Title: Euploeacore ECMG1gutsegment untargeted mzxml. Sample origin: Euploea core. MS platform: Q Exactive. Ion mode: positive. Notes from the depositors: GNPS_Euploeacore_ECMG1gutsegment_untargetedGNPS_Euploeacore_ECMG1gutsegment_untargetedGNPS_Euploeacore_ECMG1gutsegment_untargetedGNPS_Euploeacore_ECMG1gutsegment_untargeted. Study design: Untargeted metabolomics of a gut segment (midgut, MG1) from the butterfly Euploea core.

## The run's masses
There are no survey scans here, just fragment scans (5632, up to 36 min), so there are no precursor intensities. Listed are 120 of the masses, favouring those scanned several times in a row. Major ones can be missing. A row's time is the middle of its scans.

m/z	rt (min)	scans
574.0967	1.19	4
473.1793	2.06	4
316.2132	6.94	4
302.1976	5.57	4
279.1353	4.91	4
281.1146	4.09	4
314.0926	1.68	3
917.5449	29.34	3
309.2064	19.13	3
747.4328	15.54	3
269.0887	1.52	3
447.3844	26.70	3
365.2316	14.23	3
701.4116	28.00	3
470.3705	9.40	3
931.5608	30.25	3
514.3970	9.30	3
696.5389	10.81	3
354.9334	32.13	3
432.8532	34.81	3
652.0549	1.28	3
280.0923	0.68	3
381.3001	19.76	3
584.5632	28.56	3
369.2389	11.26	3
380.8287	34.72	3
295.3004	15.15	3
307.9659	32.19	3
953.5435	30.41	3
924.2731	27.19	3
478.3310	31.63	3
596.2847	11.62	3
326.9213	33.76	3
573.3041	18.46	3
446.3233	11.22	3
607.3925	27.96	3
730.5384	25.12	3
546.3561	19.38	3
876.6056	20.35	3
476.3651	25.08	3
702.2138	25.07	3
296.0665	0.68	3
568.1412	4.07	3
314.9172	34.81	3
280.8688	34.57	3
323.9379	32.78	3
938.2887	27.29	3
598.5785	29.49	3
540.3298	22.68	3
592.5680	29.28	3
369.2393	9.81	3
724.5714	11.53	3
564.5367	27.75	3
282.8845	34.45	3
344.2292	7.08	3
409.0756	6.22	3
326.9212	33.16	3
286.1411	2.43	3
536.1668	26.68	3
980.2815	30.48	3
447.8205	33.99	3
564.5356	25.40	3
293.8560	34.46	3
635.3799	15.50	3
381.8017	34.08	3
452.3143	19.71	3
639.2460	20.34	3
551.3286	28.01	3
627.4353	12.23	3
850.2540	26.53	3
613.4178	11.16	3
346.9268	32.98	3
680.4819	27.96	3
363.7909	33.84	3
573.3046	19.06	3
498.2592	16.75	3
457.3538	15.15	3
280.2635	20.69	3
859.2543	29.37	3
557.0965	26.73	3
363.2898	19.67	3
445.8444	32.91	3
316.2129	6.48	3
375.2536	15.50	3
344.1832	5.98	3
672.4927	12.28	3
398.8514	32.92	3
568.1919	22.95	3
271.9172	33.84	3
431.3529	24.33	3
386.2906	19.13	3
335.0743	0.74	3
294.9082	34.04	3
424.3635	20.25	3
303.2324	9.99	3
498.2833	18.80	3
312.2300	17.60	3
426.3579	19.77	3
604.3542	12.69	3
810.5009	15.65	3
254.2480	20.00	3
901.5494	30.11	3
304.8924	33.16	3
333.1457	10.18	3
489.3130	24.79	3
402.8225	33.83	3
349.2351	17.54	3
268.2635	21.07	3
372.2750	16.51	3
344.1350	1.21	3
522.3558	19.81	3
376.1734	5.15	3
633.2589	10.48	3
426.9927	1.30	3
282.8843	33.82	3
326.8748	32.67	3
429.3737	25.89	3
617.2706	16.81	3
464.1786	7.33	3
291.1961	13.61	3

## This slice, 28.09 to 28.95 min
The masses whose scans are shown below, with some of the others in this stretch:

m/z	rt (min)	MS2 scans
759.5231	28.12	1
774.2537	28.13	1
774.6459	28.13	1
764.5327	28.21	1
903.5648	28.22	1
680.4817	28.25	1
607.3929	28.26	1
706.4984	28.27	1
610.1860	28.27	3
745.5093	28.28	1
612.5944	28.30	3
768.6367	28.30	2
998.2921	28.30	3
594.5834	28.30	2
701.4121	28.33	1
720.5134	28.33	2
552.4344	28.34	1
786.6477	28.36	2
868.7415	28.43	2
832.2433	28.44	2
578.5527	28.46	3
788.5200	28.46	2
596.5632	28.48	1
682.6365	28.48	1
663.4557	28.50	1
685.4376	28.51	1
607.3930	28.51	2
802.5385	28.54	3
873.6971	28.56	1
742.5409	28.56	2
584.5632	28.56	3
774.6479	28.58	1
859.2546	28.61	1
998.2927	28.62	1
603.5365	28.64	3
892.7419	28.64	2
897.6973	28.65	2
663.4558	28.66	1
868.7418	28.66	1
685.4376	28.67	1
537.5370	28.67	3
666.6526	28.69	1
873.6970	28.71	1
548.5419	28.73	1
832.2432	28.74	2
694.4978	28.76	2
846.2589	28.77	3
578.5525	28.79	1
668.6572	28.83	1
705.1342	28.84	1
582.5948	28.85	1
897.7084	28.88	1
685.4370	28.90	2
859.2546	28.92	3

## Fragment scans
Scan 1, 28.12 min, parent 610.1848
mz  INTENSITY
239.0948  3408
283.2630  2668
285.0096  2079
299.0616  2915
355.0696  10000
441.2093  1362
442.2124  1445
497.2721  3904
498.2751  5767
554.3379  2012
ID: Likely siloxane background ion. (p = 0.95)

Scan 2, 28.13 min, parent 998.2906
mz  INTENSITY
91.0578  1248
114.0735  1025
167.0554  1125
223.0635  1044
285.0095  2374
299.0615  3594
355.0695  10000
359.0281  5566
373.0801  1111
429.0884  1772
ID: Likely siloxane background ion. (p = 0.95)

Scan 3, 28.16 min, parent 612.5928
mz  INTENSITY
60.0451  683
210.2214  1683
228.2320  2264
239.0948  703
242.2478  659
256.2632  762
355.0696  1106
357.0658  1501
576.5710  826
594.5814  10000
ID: C38H78NO4+; most likely C38H77NO4 as [M+H]+. No structure assigned. (p = 0.99). Likely class: Sphingolipids.
Annotated peaks: 60.0451 = C2H6NO+ | 210.2214 = C14H28N+ | 228.2320 = C14H30NO+ | 242.2478 = C15H32NO+ | 256.2632 = C16H34NO+ | 576.5710 = C38H74NO2+ loss of 2 H2O | 594.5814 = C38H76NO3+ loss of H2O

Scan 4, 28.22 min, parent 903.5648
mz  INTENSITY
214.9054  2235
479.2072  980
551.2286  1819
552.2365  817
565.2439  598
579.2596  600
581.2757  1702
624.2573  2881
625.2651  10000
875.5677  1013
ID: Tentative composition C55H75N4O7+. (p = 0.53).
Annotated peaks: 551.2286 = C32H31N4O5+ | 552.2365 = C34H34NO6+ | 565.2439 = C33H33N4O5+ | 579.2596 = C34H35N4O5+ | 581.2757 = C34H37N4O5+ | 624.2573 = C35H36N4O7+• | 625.2651 = C35H37N4O7+ | 875.5677 = C54H75N4O6+ loss of CO

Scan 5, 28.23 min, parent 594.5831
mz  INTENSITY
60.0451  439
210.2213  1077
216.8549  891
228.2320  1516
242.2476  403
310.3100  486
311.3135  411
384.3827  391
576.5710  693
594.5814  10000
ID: Appears at about the same time as scan 3, and the two masses fit one molecule, C38H77NO4, as [M+H]+ there and [M+H-H2O]+ here. That would make the ion C38H76NO3+.
Annotated peaks: 60.0451 = C2H6NO+ | 210.2213 = C14H28N+ | 228.2320 = C14H30NO+ | 242.2476 = C15H32NO+ | 310.3100 = C20H40NO+ | 384.3827 = C24H50NO2+ | 576.5710 = C38H74NO2+ loss of H2O | 594.5814 = C38H76NO3+ (precursor)

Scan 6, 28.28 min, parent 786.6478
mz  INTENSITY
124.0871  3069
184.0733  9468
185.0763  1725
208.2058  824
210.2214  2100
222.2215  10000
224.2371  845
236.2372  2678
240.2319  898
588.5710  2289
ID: Tentative composition C44H89N3O6P+. (p = 0.58).
Annotated peaks: 124.0871 = C6H10N3+ | 184.0733 = C5H15NO4P+ | 208.2058 = C14H26N+ | 210.2214 = C14H28N+ | 222.2215 = C15H28N+ | 224.2371 = C15H30N+ | 236.2372 = C16H30N+ | 240.2319 = C15H30NO+

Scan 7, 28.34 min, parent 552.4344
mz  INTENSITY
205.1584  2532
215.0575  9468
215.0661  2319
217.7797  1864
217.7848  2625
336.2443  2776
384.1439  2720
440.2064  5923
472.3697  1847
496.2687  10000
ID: No formula scored well. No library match.

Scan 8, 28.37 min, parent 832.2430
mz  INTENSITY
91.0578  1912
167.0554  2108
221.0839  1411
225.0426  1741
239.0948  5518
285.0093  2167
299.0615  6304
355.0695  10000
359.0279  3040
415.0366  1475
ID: Likely siloxane background ion. (p = 0.95)

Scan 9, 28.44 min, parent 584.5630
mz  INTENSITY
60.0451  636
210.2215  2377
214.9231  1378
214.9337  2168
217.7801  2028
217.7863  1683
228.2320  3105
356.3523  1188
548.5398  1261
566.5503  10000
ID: C36H74NO4+; most likely C36H73NO4 as [M+H]+. No structure assigned. (p = 0.98). Likely class: Sphingolipids.
Annotated peaks: 60.0451 = C2H6NO+ | 210.2215 = C14H28N+ | 228.2320 = C14H30NO+ | 356.3523 = C22H46NO2+ | 548.5398 = C36H70NO2+ loss of 2 H2O | 566.5503 = C36H72NO3+ loss of H2O

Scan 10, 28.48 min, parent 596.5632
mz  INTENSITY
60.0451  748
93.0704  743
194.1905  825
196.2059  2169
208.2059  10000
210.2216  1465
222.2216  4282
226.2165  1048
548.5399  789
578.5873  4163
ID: Tentatively the lipid Cer 37:1;O3 (C37H73NO4, [M+H]+). (p = 0.58).
Annotated peaks: 60.0451 = C2H6NO+ | 93.0704 = C7H9+ | 194.1905 = C13H24N+ | 196.2059 = C13H26N+ | 208.2059 = C14H26N+ | 210.2216 = C14H28N+ | 222.2216 = C15H28N+ | 226.2165 = C14H28NO+ | 548.5399 = C36H70NO2+ loss of CH4O2

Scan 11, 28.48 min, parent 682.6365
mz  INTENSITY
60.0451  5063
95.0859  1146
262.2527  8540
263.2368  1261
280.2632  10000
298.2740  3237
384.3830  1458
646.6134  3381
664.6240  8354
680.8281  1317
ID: C42H84NO5+; most likely C42H83NO5 as [M+H]+. No structure assigned. (p = 0.94).
Annotated peaks: 60.0451 = C2H6NO+ | 95.0859 = C7H11+ | 262.2527 = C18H32N+ | 263.2368 = C18H31O+ | 280.2632 = C18H34NO+ | 298.2740 = C18H36NO2+ | 384.3830 = C24H50NO2+ | 646.6134 = C42H80NO3+ loss of 2 H2O | 664.6240 = C42H82NO4+ loss of H2O

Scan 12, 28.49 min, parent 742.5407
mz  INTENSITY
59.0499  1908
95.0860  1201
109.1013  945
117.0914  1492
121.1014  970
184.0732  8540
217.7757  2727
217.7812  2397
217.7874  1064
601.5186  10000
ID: The ion is C41H77NO8P+. (p = 0.99).
Annotated peaks: 59.0499 = C3H7O+ | 95.0860 = C7H11+ | 109.1013 = C8H13+ | 117.0914 = C6H13O2+ | 121.1014 = C9H13+ | 184.0732 = C5H15NO4P+ | 601.5186 = C39H69O4+

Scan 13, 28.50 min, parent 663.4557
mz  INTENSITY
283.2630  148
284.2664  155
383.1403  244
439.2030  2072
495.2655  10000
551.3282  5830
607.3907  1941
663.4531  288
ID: Putatively Tris(2,4-di-tert-butylphenyl)phosphate (C42H63O4P, [M+H]+): CC(C)(C)c1ccc(OP(=O)(Oc2ccc(C(C)(C)C)cc2C(C)(C)C)Oc2ccc(C(C)(C)C)cc2C(C)(C)C)c(C(C)(C)C)c1.
Annotated peaks: 383.1403 = C22H24O4P+ | 439.2030 = C26H32O4P+ | 495.2655 = C30H40O4P+ | 551.3282 = C34H48O4P+ | 607.3907 = C38H56O4P+ loss of C4H8 | 663.4531 = C42H64O4P+ (precursor)

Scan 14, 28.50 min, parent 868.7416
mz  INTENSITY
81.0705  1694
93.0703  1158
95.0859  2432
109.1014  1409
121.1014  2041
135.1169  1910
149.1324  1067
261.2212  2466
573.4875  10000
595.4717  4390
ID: Level 3: TG 52:6 | C55H94O6 | [M+NH4]+. Sum composition; the individual chains are not resolved.
Annotated peaks: 81.0705 = C6H9+ | 93.0703 = C7H9+ | 95.0859 = C7H11+ | 109.1014 = C8H13+ | 121.1014 = C9H13+ | 135.1169 = C10H15+ | 149.1324 = C11H17+ | 261.2212 = C18H29O+ | 573.4875 = C37H65O4+ | 595.4717 = C39H63O4+

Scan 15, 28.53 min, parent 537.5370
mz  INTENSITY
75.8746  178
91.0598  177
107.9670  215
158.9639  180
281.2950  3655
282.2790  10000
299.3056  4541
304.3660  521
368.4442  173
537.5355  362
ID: Ranked ion formulas (unconfirmed): C34H69N2O2+ 0.65. The first would be C34H68N2O2 as [M+H]+. Under C34H69N2O2+: fragments: 299.3056 C18H39N2O+, 282.2790 C18H36NO+, 281.2950 C18H37N2+. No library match.

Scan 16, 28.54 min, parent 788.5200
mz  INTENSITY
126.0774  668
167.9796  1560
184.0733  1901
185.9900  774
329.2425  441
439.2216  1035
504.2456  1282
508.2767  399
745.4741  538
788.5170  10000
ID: Tentative composition C43H76NNaO8P+. (p = 0.56).
Annotated peaks: 439.2216 = C21H37NaO6P+ | 788.5170 = C43H76NNaO8P+ (precursor)

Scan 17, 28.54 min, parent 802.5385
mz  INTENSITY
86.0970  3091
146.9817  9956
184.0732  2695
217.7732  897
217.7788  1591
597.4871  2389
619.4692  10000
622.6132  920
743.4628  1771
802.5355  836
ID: C44H78NNaO8P+; most likely C44H78NO8P as [M+Na]+. No structure assigned. (p = 0.91).
Annotated peaks: 86.0970 = C5H12N+ | 146.9817 = C2H5NaO4P+ | 743.4628 = C41H69NaO8P+ loss of C3H9N | 802.5355 = C44H78NNaO8P+ (precursor)

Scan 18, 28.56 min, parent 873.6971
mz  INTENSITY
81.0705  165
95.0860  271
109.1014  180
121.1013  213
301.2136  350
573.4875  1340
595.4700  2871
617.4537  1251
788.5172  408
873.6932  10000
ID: C55H94NaO6+; most likely C55H94O6 as [M+Na]+. No structure assigned. (p = 0.97). Likely class: Glycerolipids.
Annotated peaks: 81.0705 = C6H9+ | 95.0860 = C7H11+ | 109.1014 = C8H13+ | 121.1013 = C9H13+ | 301.2136 = C18H30NaO2+ | 617.4537 = C39H62NaO4+ | 873.6932 = C55H94NaO6+ (precursor)

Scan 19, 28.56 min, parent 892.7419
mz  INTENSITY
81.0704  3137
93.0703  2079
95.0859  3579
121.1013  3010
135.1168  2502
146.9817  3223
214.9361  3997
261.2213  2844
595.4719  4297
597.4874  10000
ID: Lipid: TG 54:8 (C57H94O6, [M+NH4]+).
Annotated peaks: 81.0704 = C6H9+ | 93.0703 = C7H9+ | 95.0859 = C7H11+ | 121.1013 = C9H13+ | 135.1168 = C10H15+ | 261.2213 = C18H29O+ | 595.4719 = C39H63O4+ | 597.4874 = C39H65O4+

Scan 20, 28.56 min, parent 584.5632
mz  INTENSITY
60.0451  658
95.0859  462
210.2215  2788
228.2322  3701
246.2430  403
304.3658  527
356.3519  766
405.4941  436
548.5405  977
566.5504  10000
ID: C36H74NO4+; most likely C36H73NO4 as [M+H]+. No structure assigned. (p = 0.95).
Annotated peaks: 60.0451 = C2H6NO+ | 95.0859 = C7H11+ | 210.2215 = C14H28N+ | 228.2322 = C14H30NO+ | 246.2430 = C14H32NO2+ | 356.3519 = C22H46NO2+ | 548.5405 = C36H70NO2+ loss of 2 H2O | 566.5504 = C36H72NO3+ loss of H2O

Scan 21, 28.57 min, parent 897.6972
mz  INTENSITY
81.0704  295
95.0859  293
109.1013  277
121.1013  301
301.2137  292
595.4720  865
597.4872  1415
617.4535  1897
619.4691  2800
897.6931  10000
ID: C57H94NaO6+; most likely C57H94O6 as [M+Na]+. No structure assigned. (p = 0.92).
Annotated peaks: 81.0704 = C6H9+ | 95.0859 = C7H11+ | 109.1013 = C8H13+ | 121.1013 = C9H13+ | 301.2137 = C18H30NaO2+ | 617.4535 = C39H62NaO4+ | 619.4691 = C39H64NaO4+ | 897.6931 = C57H94NaO6+ (precursor)

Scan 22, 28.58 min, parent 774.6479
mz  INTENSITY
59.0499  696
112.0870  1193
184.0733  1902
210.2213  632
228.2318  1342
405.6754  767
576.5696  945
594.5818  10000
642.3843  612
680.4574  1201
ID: C44H88NO9+; most likely C44H87NO9 as [M+H]+. No structure assigned. (p = 0.75).
Annotated peaks: 59.0499 = C3H7O+ | 210.2213 = C14H28N+ | 228.2318 = C14H30NO+ | 576.5696 = C38H74NO2+ | 594.5818 = C38H76NO3+

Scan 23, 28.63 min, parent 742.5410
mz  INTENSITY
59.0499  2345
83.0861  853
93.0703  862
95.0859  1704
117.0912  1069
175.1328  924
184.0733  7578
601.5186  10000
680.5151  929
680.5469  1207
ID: The ion is C41H77NO8P+. (p = 0.98).
Annotated peaks: 59.0499 = C3H7O+ | 83.0861 = C6H11+ | 93.0703 = C7H9+ | 95.0859 = C7H11+ | 117.0912 = C6H13O2+ | 175.1328 = C9H19O3+ | 184.0733 = C5H15NO4P+ | 601.5186 = C39H69O4+

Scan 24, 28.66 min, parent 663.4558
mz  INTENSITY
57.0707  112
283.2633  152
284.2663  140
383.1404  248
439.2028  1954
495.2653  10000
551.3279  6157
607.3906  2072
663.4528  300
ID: [M+H]+, C42H63O4P, CC(C)(C)c1ccc(OP(=O)(Oc2ccc(C(C)(C)C)cc2C(C)(C)C)Oc2ccc(C(C)(C)C)cc2C(C)(C)C)c(C(C)(C)C)c1, Tris(2,4-di-tert-butylphenyl)phosphate [level 2].
Annotated peaks: 383.1404 = C22H24O4P+ | 439.2028 = C26H32O4P+ | 495.2653 = C30H40O4P+ | 551.3279 = C34H48O4P+ | 607.3906 = C38H56O4P+ loss of C4H8 | 663.4528 = C42H64O4P+ (precursor)

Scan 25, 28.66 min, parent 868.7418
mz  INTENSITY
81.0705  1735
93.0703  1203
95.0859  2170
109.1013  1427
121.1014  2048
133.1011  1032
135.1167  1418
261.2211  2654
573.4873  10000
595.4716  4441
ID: Lipid: TG 52:6 (C55H94O6, [M+NH4]+).
Annotated peaks: 81.0705 = C6H9+ | 93.0703 = C7H9+ | 95.0859 = C7H11+ | 109.1013 = C8H13+ | 121.1014 = C9H13+ | 133.1011 = C10H13+ | 135.1167 = C10H15+ | 261.2211 = C18H29O+ | 573.4873 = C37H65O4+ | 595.4716 = C39H63O4+

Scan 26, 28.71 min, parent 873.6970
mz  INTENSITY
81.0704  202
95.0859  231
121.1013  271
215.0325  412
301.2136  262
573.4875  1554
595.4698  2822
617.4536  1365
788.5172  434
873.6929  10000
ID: C55H94NaO6+; most likely C55H94O6 as [M+Na]+. No structure assigned. (p = 0.97).
Annotated peaks: 81.0704 = C6H9+ | 95.0859 = C7H11+ | 121.1013 = C9H13+ | 215.0325 = C10H8NaO4+ | 301.2136 = C18H30NaO2+ | 595.4698 = C37H64NaO4+ | 617.4536 = C39H62NaO4+ | 873.6929 = C55H94NaO6+ (precursor)

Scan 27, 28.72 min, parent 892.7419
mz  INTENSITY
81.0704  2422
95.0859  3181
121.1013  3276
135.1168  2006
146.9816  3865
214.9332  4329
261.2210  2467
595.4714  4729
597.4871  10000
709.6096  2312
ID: The ion is C57H98NO6+. (p = 0.94).
Annotated peaks: 81.0704 = C6H9+ | 95.0859 = C7H11+ | 121.1013 = C9H13+ | 135.1168 = C10H15+ | 261.2210 = C18H29O+ | 595.4714 = C39H63O4+ | 597.4871 = C39H65O4+

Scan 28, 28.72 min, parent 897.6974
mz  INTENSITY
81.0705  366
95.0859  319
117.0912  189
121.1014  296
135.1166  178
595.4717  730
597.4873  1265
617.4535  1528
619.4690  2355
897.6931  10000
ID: C57H94NaO6+; most likely C57H94O6 as [M+Na]+. No structure assigned. (p = 0.92).
Annotated peaks: 81.0705 = C6H9+ | 95.0859 = C7H11+ | 117.0912 = C6H13O2+ | 121.1014 = C9H13+ | 135.1166 = C10H15+ | 617.4535 = C39H62NaO4+ | 619.4690 = C39H64NaO4+ | 897.6931 = C57H94NaO6+ (precursor)

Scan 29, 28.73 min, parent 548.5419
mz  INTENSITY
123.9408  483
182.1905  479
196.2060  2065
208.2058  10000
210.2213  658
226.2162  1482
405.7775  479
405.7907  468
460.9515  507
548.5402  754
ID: Ranked ion formulas (unconfirmed): C36H70NO2+ 0.76. Under C36H70NO2+: assigned product ions: 226.2162 C14H28NO+, 210.2213 C14H28N+, 208.2058 C14H26N+, 196.2060 C13H26N+, 182.1905 C12H24N+. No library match.

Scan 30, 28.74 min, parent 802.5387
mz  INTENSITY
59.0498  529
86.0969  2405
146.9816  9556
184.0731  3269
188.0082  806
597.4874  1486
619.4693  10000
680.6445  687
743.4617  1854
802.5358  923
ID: C44H78NNaO8P+; most likely C44H78NO8P as [M+Na]+. No structure assigned. (p = 0.93). Likely class: Glycerophospholipids.
Annotated peaks: 59.0498 = C3H7O+ | 86.0969 = C5H12N+ | 146.9816 = C2H5NaO4P+ | 188.0082 = C4H8NNaO4P+ | 743.4617 = C41H69NaO8P+ loss of C3H9N | 802.5358 = C44H78NNaO8P+ (precursor)

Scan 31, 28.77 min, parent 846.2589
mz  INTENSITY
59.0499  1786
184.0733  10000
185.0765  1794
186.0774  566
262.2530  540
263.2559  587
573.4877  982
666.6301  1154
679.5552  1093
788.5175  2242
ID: Low-mass fragments fit 59.0499 C3H7O+. No formula scored well. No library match.

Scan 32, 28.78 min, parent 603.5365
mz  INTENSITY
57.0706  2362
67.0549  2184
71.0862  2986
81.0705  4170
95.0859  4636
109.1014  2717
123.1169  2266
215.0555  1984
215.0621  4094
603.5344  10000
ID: C39H71O4+; most likely C39H72O5 as [M+H-H2O]+. No structure assigned. (p = 0.84).
Annotated peaks: 57.0706 = C4H9+ | 67.0549 = C5H7+ | 71.0862 = C5H11+ | 81.0705 = C6H9+ | 95.0859 = C7H11+ | 109.1014 = C8H13+ | 123.1169 = C9H15+ | 603.5344 = C39H71O4+ (precursor)

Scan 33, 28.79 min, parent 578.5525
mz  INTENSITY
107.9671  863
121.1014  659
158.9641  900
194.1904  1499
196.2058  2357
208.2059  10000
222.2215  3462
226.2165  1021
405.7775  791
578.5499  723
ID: C37H72NO3+; most likely C37H71NO3 as [M+H]+. No structure assigned. (p = 0.95). Likely class: Sphingolipids.
Annotated peaks: 121.1014 = C9H13+ | 194.1904 = C13H24N+ | 196.2058 = C13H26N+ | 208.2059 = C14H26N+ | 222.2215 = C15H28N+ | 226.2165 = C14H28NO+ | 578.5499 = C37H72NO3+ (precursor)

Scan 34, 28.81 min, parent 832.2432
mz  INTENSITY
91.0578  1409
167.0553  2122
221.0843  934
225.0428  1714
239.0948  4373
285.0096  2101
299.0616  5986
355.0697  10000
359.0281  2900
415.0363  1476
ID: Likely siloxane background ion. (p = 0.95)

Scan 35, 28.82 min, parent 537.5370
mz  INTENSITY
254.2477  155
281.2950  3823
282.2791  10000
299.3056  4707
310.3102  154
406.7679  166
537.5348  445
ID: Likely N-[2-(hexadecanoylamino)ethyl]hexadecanamide, CCCCCCCCCCCCCCCC(=O)NCCNC(=O)CCCCCCCCCCCCCCC or a close isomer (C34H68N2O2, [M+H]+). (p = 0.73).
Annotated peaks: 281.2950 = C18H37N2+ | 282.2791 = C18H36NO+ | 299.3056 = C18H39N2O+ | 537.5348 = C34H69N2O2+ (precursor)

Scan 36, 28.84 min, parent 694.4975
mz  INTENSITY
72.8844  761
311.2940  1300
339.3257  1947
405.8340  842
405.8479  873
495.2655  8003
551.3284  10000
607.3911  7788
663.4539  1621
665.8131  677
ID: Neutral losses: CH5N to 663.4539. No formula scored well. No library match.

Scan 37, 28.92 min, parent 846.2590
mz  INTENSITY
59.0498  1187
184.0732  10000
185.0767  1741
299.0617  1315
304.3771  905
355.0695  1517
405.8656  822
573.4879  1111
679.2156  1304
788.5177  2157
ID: Low-mass fragments fit 59.0498 C3H7O+. No formula scored well. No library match.

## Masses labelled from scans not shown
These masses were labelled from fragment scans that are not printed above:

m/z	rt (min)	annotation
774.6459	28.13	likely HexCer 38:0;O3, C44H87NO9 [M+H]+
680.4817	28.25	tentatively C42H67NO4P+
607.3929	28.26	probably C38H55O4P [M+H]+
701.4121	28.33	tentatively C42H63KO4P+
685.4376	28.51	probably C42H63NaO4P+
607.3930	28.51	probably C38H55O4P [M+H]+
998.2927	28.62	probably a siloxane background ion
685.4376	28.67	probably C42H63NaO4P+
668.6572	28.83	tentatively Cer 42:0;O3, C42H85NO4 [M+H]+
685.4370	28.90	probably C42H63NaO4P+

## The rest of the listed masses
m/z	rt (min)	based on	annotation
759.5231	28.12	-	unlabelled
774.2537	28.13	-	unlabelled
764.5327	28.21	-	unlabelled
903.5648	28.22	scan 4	tentatively C55H75N4O7+
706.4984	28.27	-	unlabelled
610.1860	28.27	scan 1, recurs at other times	probably a siloxane background ion (perhaps background, or a peak's tail)
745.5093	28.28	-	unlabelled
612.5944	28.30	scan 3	probably C38H77NO4 [M+H]+
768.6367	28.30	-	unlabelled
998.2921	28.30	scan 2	probably a siloxane background ion
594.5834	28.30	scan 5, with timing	probably [M+H-H2O]+ of the molecule that gives 612.5944 (C38H77NO4)
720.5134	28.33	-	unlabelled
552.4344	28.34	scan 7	unlabelled
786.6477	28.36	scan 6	tentatively C44H89N3O6P+
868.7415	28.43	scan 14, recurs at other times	TG 52:6, C55H94O6 [M+NH4]+ (perhaps background, or a peak's tail)
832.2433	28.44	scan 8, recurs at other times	probably a siloxane background ion (perhaps background, or a peak's tail)
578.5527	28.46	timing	probably [M+H-H2O]+ of the molecule that gives 596.5632 (tentatively Cer 37:1;O3)
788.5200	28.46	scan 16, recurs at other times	tentatively C43H76NNaO8P+ (perhaps background, or a peak's tail)
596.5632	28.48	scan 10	tentatively Cer 37:1;O3, C37H73NO4 [M+H]+
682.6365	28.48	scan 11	probably C42H83NO5 [M+H]+
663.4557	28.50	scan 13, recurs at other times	putatively Tris(2,4-di-tert-butylphenyl)phosphate, C42H63O4P [M+H]+, usually a lab contaminant (perhaps background, or a peak's tail)
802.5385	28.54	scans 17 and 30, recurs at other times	probably C44H78NO8P [M+Na]+ (perhaps background, or a peak's tail)
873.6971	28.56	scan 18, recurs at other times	probably C55H94O6 [M+Na]+ (perhaps background, or a peak's tail)
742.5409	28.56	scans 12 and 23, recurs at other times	C41H77NO8P+ (perhaps background, or a peak's tail)
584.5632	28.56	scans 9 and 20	probably C36H73NO4 [M+H]+
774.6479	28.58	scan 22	probably C44H87NO9 [M+H]+
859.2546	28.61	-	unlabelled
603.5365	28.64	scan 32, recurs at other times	probably C39H72O5 [M+H-H2O]+ (perhaps background, or a peak's tail)
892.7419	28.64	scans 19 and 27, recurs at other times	TG 54:8, C57H94O6 [M+NH4]+ (perhaps background, or a peak's tail)
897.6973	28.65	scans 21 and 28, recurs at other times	probably C57H94O6 [M+Na]+ (perhaps background, or a peak's tail)
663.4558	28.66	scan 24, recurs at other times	putatively Tris(2,4-di-tert-butylphenyl)phosphate, C42H63O4P [M+H]+, usually a lab contaminant (perhaps background, or a peak's tail)
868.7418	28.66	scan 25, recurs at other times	TG 52:6, C55H94O6 [M+NH4]+ (perhaps background, or a peak's tail)
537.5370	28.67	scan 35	likely N-[2-(hexadecanoylamino)ethyl]hexadecanamide or an isomer, C34H68N2O2 [M+H]+, usually a lab contaminant
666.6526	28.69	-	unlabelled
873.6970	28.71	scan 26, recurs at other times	probably C55H94O6 [M+Na]+ (perhaps background, or a peak's tail)
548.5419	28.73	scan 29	unlabelled
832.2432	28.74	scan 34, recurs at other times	probably a siloxane background ion (perhaps background, or a peak's tail)
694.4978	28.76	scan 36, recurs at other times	unlabelled (perhaps background, or a peak's tail)
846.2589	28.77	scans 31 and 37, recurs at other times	unlabelled (perhaps background, or a peak's tail)
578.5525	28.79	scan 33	probably C37H71NO3 [M+H]+
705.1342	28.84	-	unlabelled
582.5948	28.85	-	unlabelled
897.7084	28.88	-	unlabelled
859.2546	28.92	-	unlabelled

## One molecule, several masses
- At 28.30 min, 2 masses probably come from one molecule, C38H77NO4: 612.5944 [M+H]+ and 594.5834 [M+H-H2O]+.
- At 28.48 min, 2 masses probably come from one molecule, tentatively Cer 37:1;O3 (C37H73NO4): 596.5632 [M+H]+ and 578.5527 [M+H-H2O]+.